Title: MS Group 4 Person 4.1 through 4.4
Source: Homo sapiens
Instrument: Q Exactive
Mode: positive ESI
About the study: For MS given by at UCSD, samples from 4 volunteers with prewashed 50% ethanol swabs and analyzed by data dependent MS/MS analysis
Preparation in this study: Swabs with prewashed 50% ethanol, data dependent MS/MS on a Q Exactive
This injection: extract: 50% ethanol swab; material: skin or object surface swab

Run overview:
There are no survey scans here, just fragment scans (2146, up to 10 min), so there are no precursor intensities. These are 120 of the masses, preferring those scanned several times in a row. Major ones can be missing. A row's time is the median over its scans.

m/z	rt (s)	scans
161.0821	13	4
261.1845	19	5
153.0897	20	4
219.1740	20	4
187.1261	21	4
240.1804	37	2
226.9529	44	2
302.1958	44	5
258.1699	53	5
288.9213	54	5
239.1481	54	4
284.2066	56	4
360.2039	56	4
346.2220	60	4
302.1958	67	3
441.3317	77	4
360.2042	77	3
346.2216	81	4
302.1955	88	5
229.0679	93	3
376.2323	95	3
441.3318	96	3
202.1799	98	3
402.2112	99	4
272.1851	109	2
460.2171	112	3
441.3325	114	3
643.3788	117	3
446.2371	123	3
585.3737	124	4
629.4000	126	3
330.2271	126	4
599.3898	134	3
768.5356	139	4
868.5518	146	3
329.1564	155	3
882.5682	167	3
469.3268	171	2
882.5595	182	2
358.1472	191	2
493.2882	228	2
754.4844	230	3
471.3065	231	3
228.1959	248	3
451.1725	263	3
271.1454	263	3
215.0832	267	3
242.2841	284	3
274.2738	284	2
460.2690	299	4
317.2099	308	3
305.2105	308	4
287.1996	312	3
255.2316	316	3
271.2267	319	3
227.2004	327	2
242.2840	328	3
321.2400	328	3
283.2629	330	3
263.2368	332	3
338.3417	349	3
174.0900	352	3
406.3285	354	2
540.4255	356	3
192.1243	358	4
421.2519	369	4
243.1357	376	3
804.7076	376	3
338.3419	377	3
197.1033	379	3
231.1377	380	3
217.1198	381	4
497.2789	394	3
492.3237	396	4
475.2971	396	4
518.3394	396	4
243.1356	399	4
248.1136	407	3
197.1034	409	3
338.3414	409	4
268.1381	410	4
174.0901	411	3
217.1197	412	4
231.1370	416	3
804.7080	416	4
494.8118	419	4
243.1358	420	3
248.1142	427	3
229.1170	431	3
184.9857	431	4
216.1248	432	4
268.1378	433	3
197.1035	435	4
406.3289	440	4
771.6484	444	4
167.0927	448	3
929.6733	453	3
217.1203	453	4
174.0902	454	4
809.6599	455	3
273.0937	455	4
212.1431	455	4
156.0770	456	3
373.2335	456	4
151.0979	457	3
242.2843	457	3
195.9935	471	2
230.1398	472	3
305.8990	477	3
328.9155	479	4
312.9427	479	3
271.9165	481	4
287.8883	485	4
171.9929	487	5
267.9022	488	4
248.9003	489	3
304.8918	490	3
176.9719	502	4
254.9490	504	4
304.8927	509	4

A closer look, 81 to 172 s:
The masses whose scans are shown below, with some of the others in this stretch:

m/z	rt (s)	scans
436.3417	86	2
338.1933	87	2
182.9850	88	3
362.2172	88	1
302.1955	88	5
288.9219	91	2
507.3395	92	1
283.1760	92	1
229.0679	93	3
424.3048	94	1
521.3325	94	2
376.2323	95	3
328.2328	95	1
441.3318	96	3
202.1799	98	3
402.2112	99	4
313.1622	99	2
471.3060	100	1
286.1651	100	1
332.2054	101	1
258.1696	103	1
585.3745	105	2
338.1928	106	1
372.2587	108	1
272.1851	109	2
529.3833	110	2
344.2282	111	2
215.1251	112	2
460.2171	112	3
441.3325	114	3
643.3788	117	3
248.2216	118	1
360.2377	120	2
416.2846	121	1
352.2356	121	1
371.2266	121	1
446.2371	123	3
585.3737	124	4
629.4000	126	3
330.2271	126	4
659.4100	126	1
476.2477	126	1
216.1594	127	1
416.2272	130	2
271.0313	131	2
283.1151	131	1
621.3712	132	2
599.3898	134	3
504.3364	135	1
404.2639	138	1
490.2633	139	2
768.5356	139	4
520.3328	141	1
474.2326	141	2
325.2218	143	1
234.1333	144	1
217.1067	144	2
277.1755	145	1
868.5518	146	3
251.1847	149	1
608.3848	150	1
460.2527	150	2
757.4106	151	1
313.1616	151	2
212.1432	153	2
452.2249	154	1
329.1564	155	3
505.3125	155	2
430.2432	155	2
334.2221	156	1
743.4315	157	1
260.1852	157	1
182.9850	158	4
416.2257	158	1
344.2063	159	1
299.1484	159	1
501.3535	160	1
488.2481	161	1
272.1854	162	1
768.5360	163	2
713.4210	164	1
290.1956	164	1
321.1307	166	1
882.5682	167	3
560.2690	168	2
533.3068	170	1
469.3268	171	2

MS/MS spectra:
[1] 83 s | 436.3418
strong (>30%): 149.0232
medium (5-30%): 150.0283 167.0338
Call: Ion C26H46NO4+, likely [M+NH4]+ of C26H42O4; structure open. Likely class: Benzene and substituted derivatives.
Ranked candidates for C26H42O4 [M+NH4]+:
Dinonyl phthalate, CCCCCCCCCOC(=O)c1ccccc1C(=O)OCCCCCCCCC 10%
dinonan-2-yl benzene-1,3-dicarboxylate, CCCCCCCC(C)OC(=O)c1cccc(C(=O)OC(C)CCCCCCC)c1 3%
Di(2,6-dimethyl-4-heptyl) phthalate, CC(C)CC(CC(C)C)OC(=O)c1ccccc1C(=O)OC(CC(C)C)CC(C)C 3%
none of these 84%
Annotated peaks:
167.0338 C8H7O4+
149.0232 C8H5O3+

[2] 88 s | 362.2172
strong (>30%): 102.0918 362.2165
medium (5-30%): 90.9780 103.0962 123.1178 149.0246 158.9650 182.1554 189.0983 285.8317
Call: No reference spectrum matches. Formula candidates: C17H32NO7+ 0.25. Fragments with one fitting formula: 102.0918 C5H12NO+.

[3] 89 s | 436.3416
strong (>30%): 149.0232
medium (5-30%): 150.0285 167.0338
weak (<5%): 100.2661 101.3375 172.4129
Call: Ion C26H46NO4+, likely [M+NH4]+ of C26H42O4; structure open. Likely class: Benzene and substituted derivatives.
Ranked candidates for C26H42O4 [M+NH4]+:
Dinonyl phthalate, CCCCCCCCCOC(=O)c1ccccc1C(=O)OCCCCCCCCC 10%
dinonan-2-yl benzene-1,3-dicarboxylate, CCCCCCCC(C)OC(=O)c1cccc(C(=O)OC(C)CCCCCCC)c1 3%
Di(2,6-dimethyl-4-heptyl) phthalate, CC(C)CC(CC(C)C)OC(=O)c1ccccc1C(=O)OC(CC(C)C)CC(C)C 3%
none of these 84%
Annotated peaks:
167.0338 C8H7O4+
149.0232 C8H5O3+

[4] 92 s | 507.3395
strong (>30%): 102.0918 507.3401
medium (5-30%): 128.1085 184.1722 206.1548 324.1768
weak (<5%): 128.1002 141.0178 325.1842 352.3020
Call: The ion is C26H48N2NaO6+. Another ion of the same compound would help confirm this.

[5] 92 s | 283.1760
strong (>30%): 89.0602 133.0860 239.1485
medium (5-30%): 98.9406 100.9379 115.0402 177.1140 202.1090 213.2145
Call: [M+H]+ of C12H26O7, probably Hexaethylene glycol, OCCOCCOCCOCCOCCOCCO. Likely class: Organooxygen compounds.
Ranked candidates for C12H26O7 [M+H]+:
Hexaethylene glycol, OCCOCCOCCOCCOCCOCCO 89%
none of these 11%
Annotated peaks:
239.1485 C10H23O6+ (loss of C2H4O)
133.0860 C6H13O3+ (*CCOCCOCCO)
115.0402 C5H7O3+
89.0602 C4H9O2+ (*CCOCCO)

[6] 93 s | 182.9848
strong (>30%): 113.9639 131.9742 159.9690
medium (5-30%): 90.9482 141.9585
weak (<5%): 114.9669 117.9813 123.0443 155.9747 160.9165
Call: Reads as inorganic or metal-containing ion.

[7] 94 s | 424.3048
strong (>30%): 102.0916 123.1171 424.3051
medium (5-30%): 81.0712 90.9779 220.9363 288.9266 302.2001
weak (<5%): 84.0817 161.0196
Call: Best ion formula, uncertain: C24H42NO5+. Another ion of the same compound would help confirm this.
Annotated peaks:
424.3051 C24H42NO5+ (precursor)
102.0916 C5H12NO+

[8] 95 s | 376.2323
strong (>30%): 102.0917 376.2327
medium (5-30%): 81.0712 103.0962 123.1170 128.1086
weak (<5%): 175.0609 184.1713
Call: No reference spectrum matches. Formula candidates: C18H34NO7+ 0.57. Fragments with one fitting formula: 102.0917 C5H12NO+.

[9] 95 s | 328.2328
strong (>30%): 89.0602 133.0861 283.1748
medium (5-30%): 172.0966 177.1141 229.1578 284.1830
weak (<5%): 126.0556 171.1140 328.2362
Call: Best ion formula, uncertain: C14H34NO7+. Likely class: Organooxygen compounds.
Annotated peaks:
328.2362 C14H34NO7+ (precursor)
283.1748 C12H27O7+ (loss of C2H7N)
172.0966 C8H14NO3+
133.0861 C6H13O3+
89.0602 C4H9O2+

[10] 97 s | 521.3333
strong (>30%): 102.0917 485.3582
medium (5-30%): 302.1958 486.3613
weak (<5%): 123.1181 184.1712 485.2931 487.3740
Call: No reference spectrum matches. No formula scored well. Mass differences fit HCl to 485.3582. Fragments with one fitting formula: 102.0917 C5H12NO+.

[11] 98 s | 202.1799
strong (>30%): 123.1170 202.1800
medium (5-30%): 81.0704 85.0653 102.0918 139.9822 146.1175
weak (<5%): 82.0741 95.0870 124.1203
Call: [M+H]+ of C11H23NO2, probably 4-Hydroxy-1-(2-hydroxyethyl)-2,2,6,6-tetramethylpiperidine, CC1(C)CC(O)CC(C)(C)N1CCO.
Ranked candidates for C11H23NO2 [M+H]+:
4-Hydroxy-1-(2-hydroxyethyl)-2,2,6,6-tetramethylpiperidine, CC1(C)CC(O)CC(C)(C)N1CCO 79%
1-(1-hydroxyethyl)-2,2,6,6-tetramethylpiperidin-4-ol, CC(O)N1C(C)(C)CC(O)CC1(C)C 5%
none of these 16%
Annotated peaks:
202.1800 C11H24NO2+ (precursor)
146.1175 C7H16NO2+ (loss of C4H8)
102.0918 C5H12NO+
85.0653 C5H9O+
81.0704 C6H9+

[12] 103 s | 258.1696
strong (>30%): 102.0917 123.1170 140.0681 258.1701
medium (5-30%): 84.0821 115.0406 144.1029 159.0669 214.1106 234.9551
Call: The ion is C13H24NO4+.

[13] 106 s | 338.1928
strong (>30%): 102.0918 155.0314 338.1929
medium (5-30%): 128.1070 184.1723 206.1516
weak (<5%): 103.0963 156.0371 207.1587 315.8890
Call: Best ion formula, uncertain: C16H29NNaO5+.
Ranked candidates for C16H29NO5 [M+Na]+:
COC(=O)CCC(=O)OC1CC(C)(C)N(CCO)C(C)(C)C1 (in silico) 12%
none of these 88%
Annotated peaks:
338.1929 C16H29NNaO5+ (precursor)
207.1587 C10H23O4+
206.1516 C11H21NNaO+
155.0314 C5H8NaO4+
128.1070 C7H14NO+
102.0918 C5H12NO+

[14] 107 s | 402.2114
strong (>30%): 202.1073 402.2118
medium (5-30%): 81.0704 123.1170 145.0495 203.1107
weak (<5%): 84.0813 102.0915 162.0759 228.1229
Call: Ion C19H32NO8+, likely [M+H]+ of C19H31NO8; structure open. Likely class: Carboxylic acids and derivatives.
Ranked candidates for C19H31NO8 [M+H]+:
CC1(C)CC(OC(=O)CCC(=O)O)CC(C)(C)N1CCOC(=O)CCC(=O)O (in silico) 22%
none of these 78%
Annotated peaks:
402.2118 C19H32NO8+ (precursor)
202.1073 C9H16NO4+
162.0759 C6H12NO4+
145.0495 C6H9O4+
81.0704 C6H9+

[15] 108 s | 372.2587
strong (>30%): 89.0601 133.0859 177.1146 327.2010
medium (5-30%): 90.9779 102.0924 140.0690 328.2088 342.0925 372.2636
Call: The ion is C16H38NO8+.
Annotated peaks:
372.2636 C16H38NO8+ (precursor)
327.2010 C14H31O8+ (loss of C2H7N)
177.1146 C11H15NO+•
133.0859 C6H13O3+
89.0601 C4H9O2+

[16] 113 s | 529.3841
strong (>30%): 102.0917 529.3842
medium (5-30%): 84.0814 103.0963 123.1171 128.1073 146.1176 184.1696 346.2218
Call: Ion C28H53N2O7+, likely [M+H]+ of C28H52N2O7; structure open.
Annotated peaks:
529.3842 C28H53N2O7+ (precursor)
346.2218 C17H32NO6+
184.1696 C11H22NO+
146.1176 C7H16NO2+
128.1073 C7H14NO+
102.0917 C5H12NO+
84.0814 C5H10N+

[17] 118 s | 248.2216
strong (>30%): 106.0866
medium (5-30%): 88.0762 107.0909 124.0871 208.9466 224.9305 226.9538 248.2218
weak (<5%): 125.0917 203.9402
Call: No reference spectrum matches. Formula candidates: C13H30NO3+ 0.15. Fragments with one fitting formula: 106.0866 C4H12NO2+, 88.0762 C4H10NO+.

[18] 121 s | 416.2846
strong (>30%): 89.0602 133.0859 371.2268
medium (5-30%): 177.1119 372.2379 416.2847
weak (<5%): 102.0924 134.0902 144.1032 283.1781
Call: Ion C18H42NO9+, likely [M+NH4]+ of C18H38O9; structure open.
Ranked candidates for C18H38O9 [M+NH4]+:
3,6,9,12,15,18,21,24-octaoxahexacosan-1-ol, CCOCCOCCOCCOCCOCCOCCOCCOCCO 41%
none of these 59%
Annotated peaks:
416.2847 C18H42NO9+ (precursor)
371.2268 C16H35O9+ (loss of C2H7N)
177.1119 C8H17O4+
133.0859 C6H13O3+
89.0602 C4H9O2+

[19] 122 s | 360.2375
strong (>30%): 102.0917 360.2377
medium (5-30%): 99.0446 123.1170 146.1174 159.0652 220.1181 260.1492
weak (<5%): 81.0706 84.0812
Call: Ion C18H34NO6+, likely [M+H]+ of C18H33NO6; structure open. This scan alone may not settle the call.
Ranked candidates for C18H33NO6 [M+H]+:
COC(=O)CCC(=O)OCCOCCN1C(C)(C)CC(O)CC1(C)C (in silico) 10%
COC(=O)CCC(=O)OC1CC(C)(C)N(OCC(C)(C)O)C(C)(C)C1 6%
none of these 84%
Annotated peaks:
360.2377 C18H34NO6+ (precursor)
260.1492 C12H22NO5+
220.1181 C9H18NO5+
159.0652 C7H11O4+
146.1174 C7H16NO2+
102.0917 C5H12NO+
99.0446 C5H7O2+
84.0812 C5H10N+
81.0706 C6H9+

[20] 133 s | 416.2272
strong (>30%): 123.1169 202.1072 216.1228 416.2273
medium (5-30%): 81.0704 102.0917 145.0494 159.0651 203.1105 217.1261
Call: Ion C20H34NO8+, likely [M+H]+ of C20H33NO8; structure open.
Annotated peaks:
416.2273 C20H34NO8+ (precursor)
216.1228 C10H18NO4+
202.1072 C9H16NO4+
159.0651 C7H11O4+
145.0494 C6H9O4+
102.0917 C5H12NO+
81.0704 C6H9+

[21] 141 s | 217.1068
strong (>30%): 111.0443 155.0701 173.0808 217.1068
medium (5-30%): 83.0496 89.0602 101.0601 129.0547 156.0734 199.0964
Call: The ion is C10H17O5+.
Annotated peaks:
217.1068 C10H17O5+ (precursor)
199.0964 C10H15O4+ (loss of H2O)
173.0808 C8H13O4+ (loss of C2H4O)
155.0701 C8H11O3+ (loss of C2H6O2)
129.0547 C6H9O3+ (loss of C4H8O2)
111.0443 C6H7O2+
101.0601 C5H9O2+
89.0602 C4H9O2+
83.0496 C5H7O+

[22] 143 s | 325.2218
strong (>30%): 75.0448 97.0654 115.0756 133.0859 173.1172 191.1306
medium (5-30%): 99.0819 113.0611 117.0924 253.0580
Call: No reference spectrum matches. Formula candidates: C15H33O7+ 0.69. Top candidate: [M+H]+ of C15H32O7. Under C15H33O7+: assigned product ions: 173.1172 C9H17O3+, 133.0859 C6H13O3+, 115.0756 C6H11O2+, 97.0654 C6H9O+, 75.0448 C3H7O2+.

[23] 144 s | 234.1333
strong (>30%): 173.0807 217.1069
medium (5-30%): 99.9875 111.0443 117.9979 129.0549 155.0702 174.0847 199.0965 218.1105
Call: The ion is C10H20NO5+.
Annotated peaks:
217.1069 C10H17O5+ (loss of NH3)
199.0965 C10H15O4+ (loss of H2O + NH3)
173.0807 C8H13O4+ (loss of C2H7NO)
155.0702 C8H11O3+
129.0549 C6H9O3+
111.0443 C6H7O2+

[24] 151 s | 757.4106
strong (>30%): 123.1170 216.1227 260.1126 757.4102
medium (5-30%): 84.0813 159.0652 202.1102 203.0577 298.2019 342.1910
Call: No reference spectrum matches. No formula scored well. Fragments with one fitting formula: 84.0813 C5H10N+. Often a marker: 84.0813 (lysine or pipecolate immonium); isomers are possible.

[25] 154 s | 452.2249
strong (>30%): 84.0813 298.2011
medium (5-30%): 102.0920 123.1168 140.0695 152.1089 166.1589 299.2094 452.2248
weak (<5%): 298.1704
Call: [M+Na]+ of C21H35NO8; best candidate, uncertain: COC(=O)CCC(=O)OCCN1C(C)(C)CC(OC(=O)CCC(=O)OC)CC1(C)C.
Ranked candidates for C21H35NO8 [M+Na]+:
COC(=O)CCC(=O)OCCN1C(C)(C)CC(OC(=O)CCC(=O)OC)CC1(C)C 51%
none of these 49%
Annotated peaks:
452.2248 C21H35NNaO8+ (precursor)
298.2011 C16H28NO4+
166.1589 C11H20N+
102.0920 C5H12NO+
84.0813 C5H10N+

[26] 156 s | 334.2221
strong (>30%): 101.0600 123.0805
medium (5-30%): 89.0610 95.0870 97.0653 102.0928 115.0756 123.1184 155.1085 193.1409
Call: Best ion formula, uncertain: C16H32NO6+. Another ion of the same compound would help confirm this.
Annotated peaks:
123.0805 C8H11O+
115.0756 C6H11O2+
101.0600 C5H9O2+
97.0653 C6H9O+

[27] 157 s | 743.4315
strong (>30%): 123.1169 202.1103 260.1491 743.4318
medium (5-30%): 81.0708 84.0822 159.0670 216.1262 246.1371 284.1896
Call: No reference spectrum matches. No formula scored well. Fragments with one fitting formula: 159.0670 C8H7N4+.

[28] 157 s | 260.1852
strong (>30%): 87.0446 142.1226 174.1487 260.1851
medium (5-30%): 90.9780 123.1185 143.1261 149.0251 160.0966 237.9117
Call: Best ion formula, uncertain: C13H26NO4+.
Annotated peaks:
260.1851 C13H26NO4+ (precursor)
174.1487 C9H20NO2+ (loss of C4H6O2)
160.0966 C7H14NO3+
142.1226 C8H16NO+
87.0446 C4H7O2+

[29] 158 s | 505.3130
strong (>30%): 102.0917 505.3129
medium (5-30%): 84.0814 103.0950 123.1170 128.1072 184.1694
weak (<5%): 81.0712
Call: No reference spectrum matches. No formula scored well. Fragments with one fitting formula: 128.1072 C7H14NO+, 102.0917 C5H12NO+, 84.0814 C5H10N+.

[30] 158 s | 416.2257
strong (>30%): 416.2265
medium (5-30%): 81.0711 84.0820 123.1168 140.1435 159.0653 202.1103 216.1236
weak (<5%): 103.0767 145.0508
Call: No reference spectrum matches. No formula scored well. Fragments with one fitting formula: 140.1435 C9H18N+.

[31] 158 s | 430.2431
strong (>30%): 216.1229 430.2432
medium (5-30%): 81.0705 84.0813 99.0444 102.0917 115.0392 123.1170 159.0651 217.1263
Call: Appears at about the same time as scan 25, and the two masses fit one molecule, C21H35NO8, as [M+Na]+ there and [M+H]+ here. [M+H]+ of C21H35NO8, probably COC(=O)CCC(=O)OCCN1C(C)(C)CC(OC(=O)CCC(=O)OC)CC1(C)C. Likely class: Carboxylic acids and derivatives.
Ranked candidates for C21H35NO8 [M+H]+:
COC(=O)CCC(=O)OCCN1C(C)(C)CC(OC(=O)CCC(=O)OC)CC1(C)C 78%
none of these 22%
Annotated peaks:
430.2432 C21H36NO8+ (precursor)
216.1229 C10H18NO4+
159.0651 C7H11O4+ (*CCOC(=O)CCC(=O)OC)
115.0392 C5H7O3+ (*C(=O)CCC(=O)OC)
102.0917 C5H12NO+
99.0444 C5H7O2+
84.0813 C5H10N+ tetrahydropyridinium (piperidine type)
81.0705 C6H9+

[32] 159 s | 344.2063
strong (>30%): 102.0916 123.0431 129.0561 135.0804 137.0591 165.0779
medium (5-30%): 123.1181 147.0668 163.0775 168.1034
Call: The ion is C17H30NO6+. This scan alone may not settle the call.
Annotated peaks:
165.0779 C9H11NO2+•
137.0591 C8H9O2+
135.0804 C9H11O+

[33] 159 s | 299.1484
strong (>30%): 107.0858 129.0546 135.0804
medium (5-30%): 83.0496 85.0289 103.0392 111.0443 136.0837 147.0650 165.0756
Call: Ion C15H23O6+, likely [M+H]+ of C15H22O6; structure open.
Ranked candidates for C15H22O6 [M+H]+:
Cc1ccc(C2OCC(O)C(C(O)C(O)CO)O2)cc1C 16%
Cc1ccc(C2OC(CO)C(O)C(C(O)CO)O2)cc1C 8%
Cc1ccc(C2OCC(O)C(C(O)C(O)CO)O2)c(C)c1 6%
none of these 70%
Annotated peaks:
165.0756 C6H13O5+
147.0650 C6H11O4+
135.0804 C9H11O+
129.0546 C6H9O3+
111.0443 C6H7O2+
107.0858 C8H11+
103.0392 C4H7O3+
85.0289 C4H5O2+
83.0496 C5H7O+

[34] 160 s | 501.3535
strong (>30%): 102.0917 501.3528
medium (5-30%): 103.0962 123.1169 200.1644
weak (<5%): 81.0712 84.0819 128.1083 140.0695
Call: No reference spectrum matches. Formula candidates: C26H49N2O7+ 0.27. Fragments with one fitting formula: 102.0917 C5H12NO+.

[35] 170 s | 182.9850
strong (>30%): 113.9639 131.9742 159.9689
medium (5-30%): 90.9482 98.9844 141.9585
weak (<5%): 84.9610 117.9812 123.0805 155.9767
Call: Reads as inorganic or metal-containing ion.

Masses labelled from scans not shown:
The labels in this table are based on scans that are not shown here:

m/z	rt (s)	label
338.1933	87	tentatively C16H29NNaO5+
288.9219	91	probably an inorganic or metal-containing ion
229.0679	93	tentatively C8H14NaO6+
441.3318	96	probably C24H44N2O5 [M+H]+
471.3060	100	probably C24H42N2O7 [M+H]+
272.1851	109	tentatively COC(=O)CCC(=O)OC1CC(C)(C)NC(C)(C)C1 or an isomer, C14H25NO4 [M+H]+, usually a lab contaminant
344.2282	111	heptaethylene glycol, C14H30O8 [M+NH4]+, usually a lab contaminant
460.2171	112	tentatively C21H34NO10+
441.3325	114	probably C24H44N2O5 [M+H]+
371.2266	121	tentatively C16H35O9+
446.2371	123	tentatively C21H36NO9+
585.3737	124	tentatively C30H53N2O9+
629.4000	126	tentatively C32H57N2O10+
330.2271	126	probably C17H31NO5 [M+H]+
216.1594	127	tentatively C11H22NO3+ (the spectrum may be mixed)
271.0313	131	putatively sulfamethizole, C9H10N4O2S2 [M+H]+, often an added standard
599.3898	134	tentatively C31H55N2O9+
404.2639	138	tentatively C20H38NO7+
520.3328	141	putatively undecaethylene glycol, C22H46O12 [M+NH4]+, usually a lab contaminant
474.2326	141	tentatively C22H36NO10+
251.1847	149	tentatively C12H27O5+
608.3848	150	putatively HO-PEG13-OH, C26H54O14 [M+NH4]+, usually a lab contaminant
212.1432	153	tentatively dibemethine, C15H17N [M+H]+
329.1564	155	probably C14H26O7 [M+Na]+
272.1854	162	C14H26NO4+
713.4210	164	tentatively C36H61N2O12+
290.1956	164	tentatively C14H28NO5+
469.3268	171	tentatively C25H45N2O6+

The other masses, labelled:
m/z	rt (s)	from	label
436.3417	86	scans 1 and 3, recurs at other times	probably C26H42O4 [M+NH4]+ (perhaps background, or a peak's tail)
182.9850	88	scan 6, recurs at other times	probably an inorganic or metal-containing ion (perhaps background, or a peak's tail)
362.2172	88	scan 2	unknown
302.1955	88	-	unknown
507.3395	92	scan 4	probably C26H48N2NaO6+
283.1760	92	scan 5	likely Hexaethylene glycol, C12H26O7 [M+H]+, usually a lab contaminant
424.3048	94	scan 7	tentatively C24H42NO5+
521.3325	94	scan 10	unknown
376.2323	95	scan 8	unknown
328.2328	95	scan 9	tentatively C14H34NO7+, in a PEG-type series, so probably a contaminant
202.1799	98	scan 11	likely 4-Hydroxy-1-(2-hydroxyethyl)-2,2,6,6-tetramethylpiperidine, C11H23NO2 [M+H]+, usually a lab contaminant
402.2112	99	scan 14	probably C19H31NO8 [M+H]+
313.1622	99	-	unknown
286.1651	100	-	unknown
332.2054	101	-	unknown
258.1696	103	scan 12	C13H24NO4+
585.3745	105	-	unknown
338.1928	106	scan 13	tentatively C16H29NNaO5+
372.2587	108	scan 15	C16H38NO8+, in a PEG-type series, so probably a contaminant
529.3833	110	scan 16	probably C28H52N2O7 [M+H]+
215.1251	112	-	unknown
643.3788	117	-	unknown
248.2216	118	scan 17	unknown
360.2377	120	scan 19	probably C18H33NO6 [M+H]+
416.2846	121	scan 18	probably C18H38O9 [M+NH4]+, in a PEG-type series, so probably a contaminant
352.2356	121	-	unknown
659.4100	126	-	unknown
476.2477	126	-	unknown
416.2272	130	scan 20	probably C20H33NO8 [M+H]+
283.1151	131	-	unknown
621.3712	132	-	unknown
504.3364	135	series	likely an ethoxylated polymer, one of a series 44.026 Da apart in neutral mass
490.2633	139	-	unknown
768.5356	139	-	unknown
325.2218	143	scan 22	unknown
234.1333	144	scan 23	C10H20NO5+
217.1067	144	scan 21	C10H17O5+
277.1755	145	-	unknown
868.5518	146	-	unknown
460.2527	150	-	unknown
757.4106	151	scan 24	unknown
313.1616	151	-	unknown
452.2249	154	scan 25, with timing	probably [M+Na]+ of the molecule that gives 430.2432 (C21H35NO8), usually a lab contaminant
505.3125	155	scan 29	unknown
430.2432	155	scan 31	likely COC(=O)CCC(=O)OCCN1C(C)(C)CC(OC(=O)CCC(=O)OC)CC1(C)C, C21H35NO8 [M+H]+, usually a lab contaminant
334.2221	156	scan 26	tentatively C16H32NO6+
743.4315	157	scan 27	unknown
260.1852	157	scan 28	tentatively C13H26NO4+
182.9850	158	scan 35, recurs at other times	probably an inorganic or metal-containing ion (perhaps background, or a peak's tail)
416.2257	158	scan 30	unknown
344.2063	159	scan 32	probably C17H30NO6+
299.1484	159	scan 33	probably C15H22O6 [M+H]+
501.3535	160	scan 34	unknown
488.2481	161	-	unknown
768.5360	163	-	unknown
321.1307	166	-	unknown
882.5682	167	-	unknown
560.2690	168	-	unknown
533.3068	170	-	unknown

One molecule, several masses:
- At 155 s, 2 masses probably come from one molecule, likely COC(=O)CCC(=O)OCCN1C(C)(C)CC(OC(=O)CCC(=O)OC)CC1(C)C (C21H35NO8), usually a lab contaminant: 430.2432 [M+H]+ and 452.2249 [M+Na]+.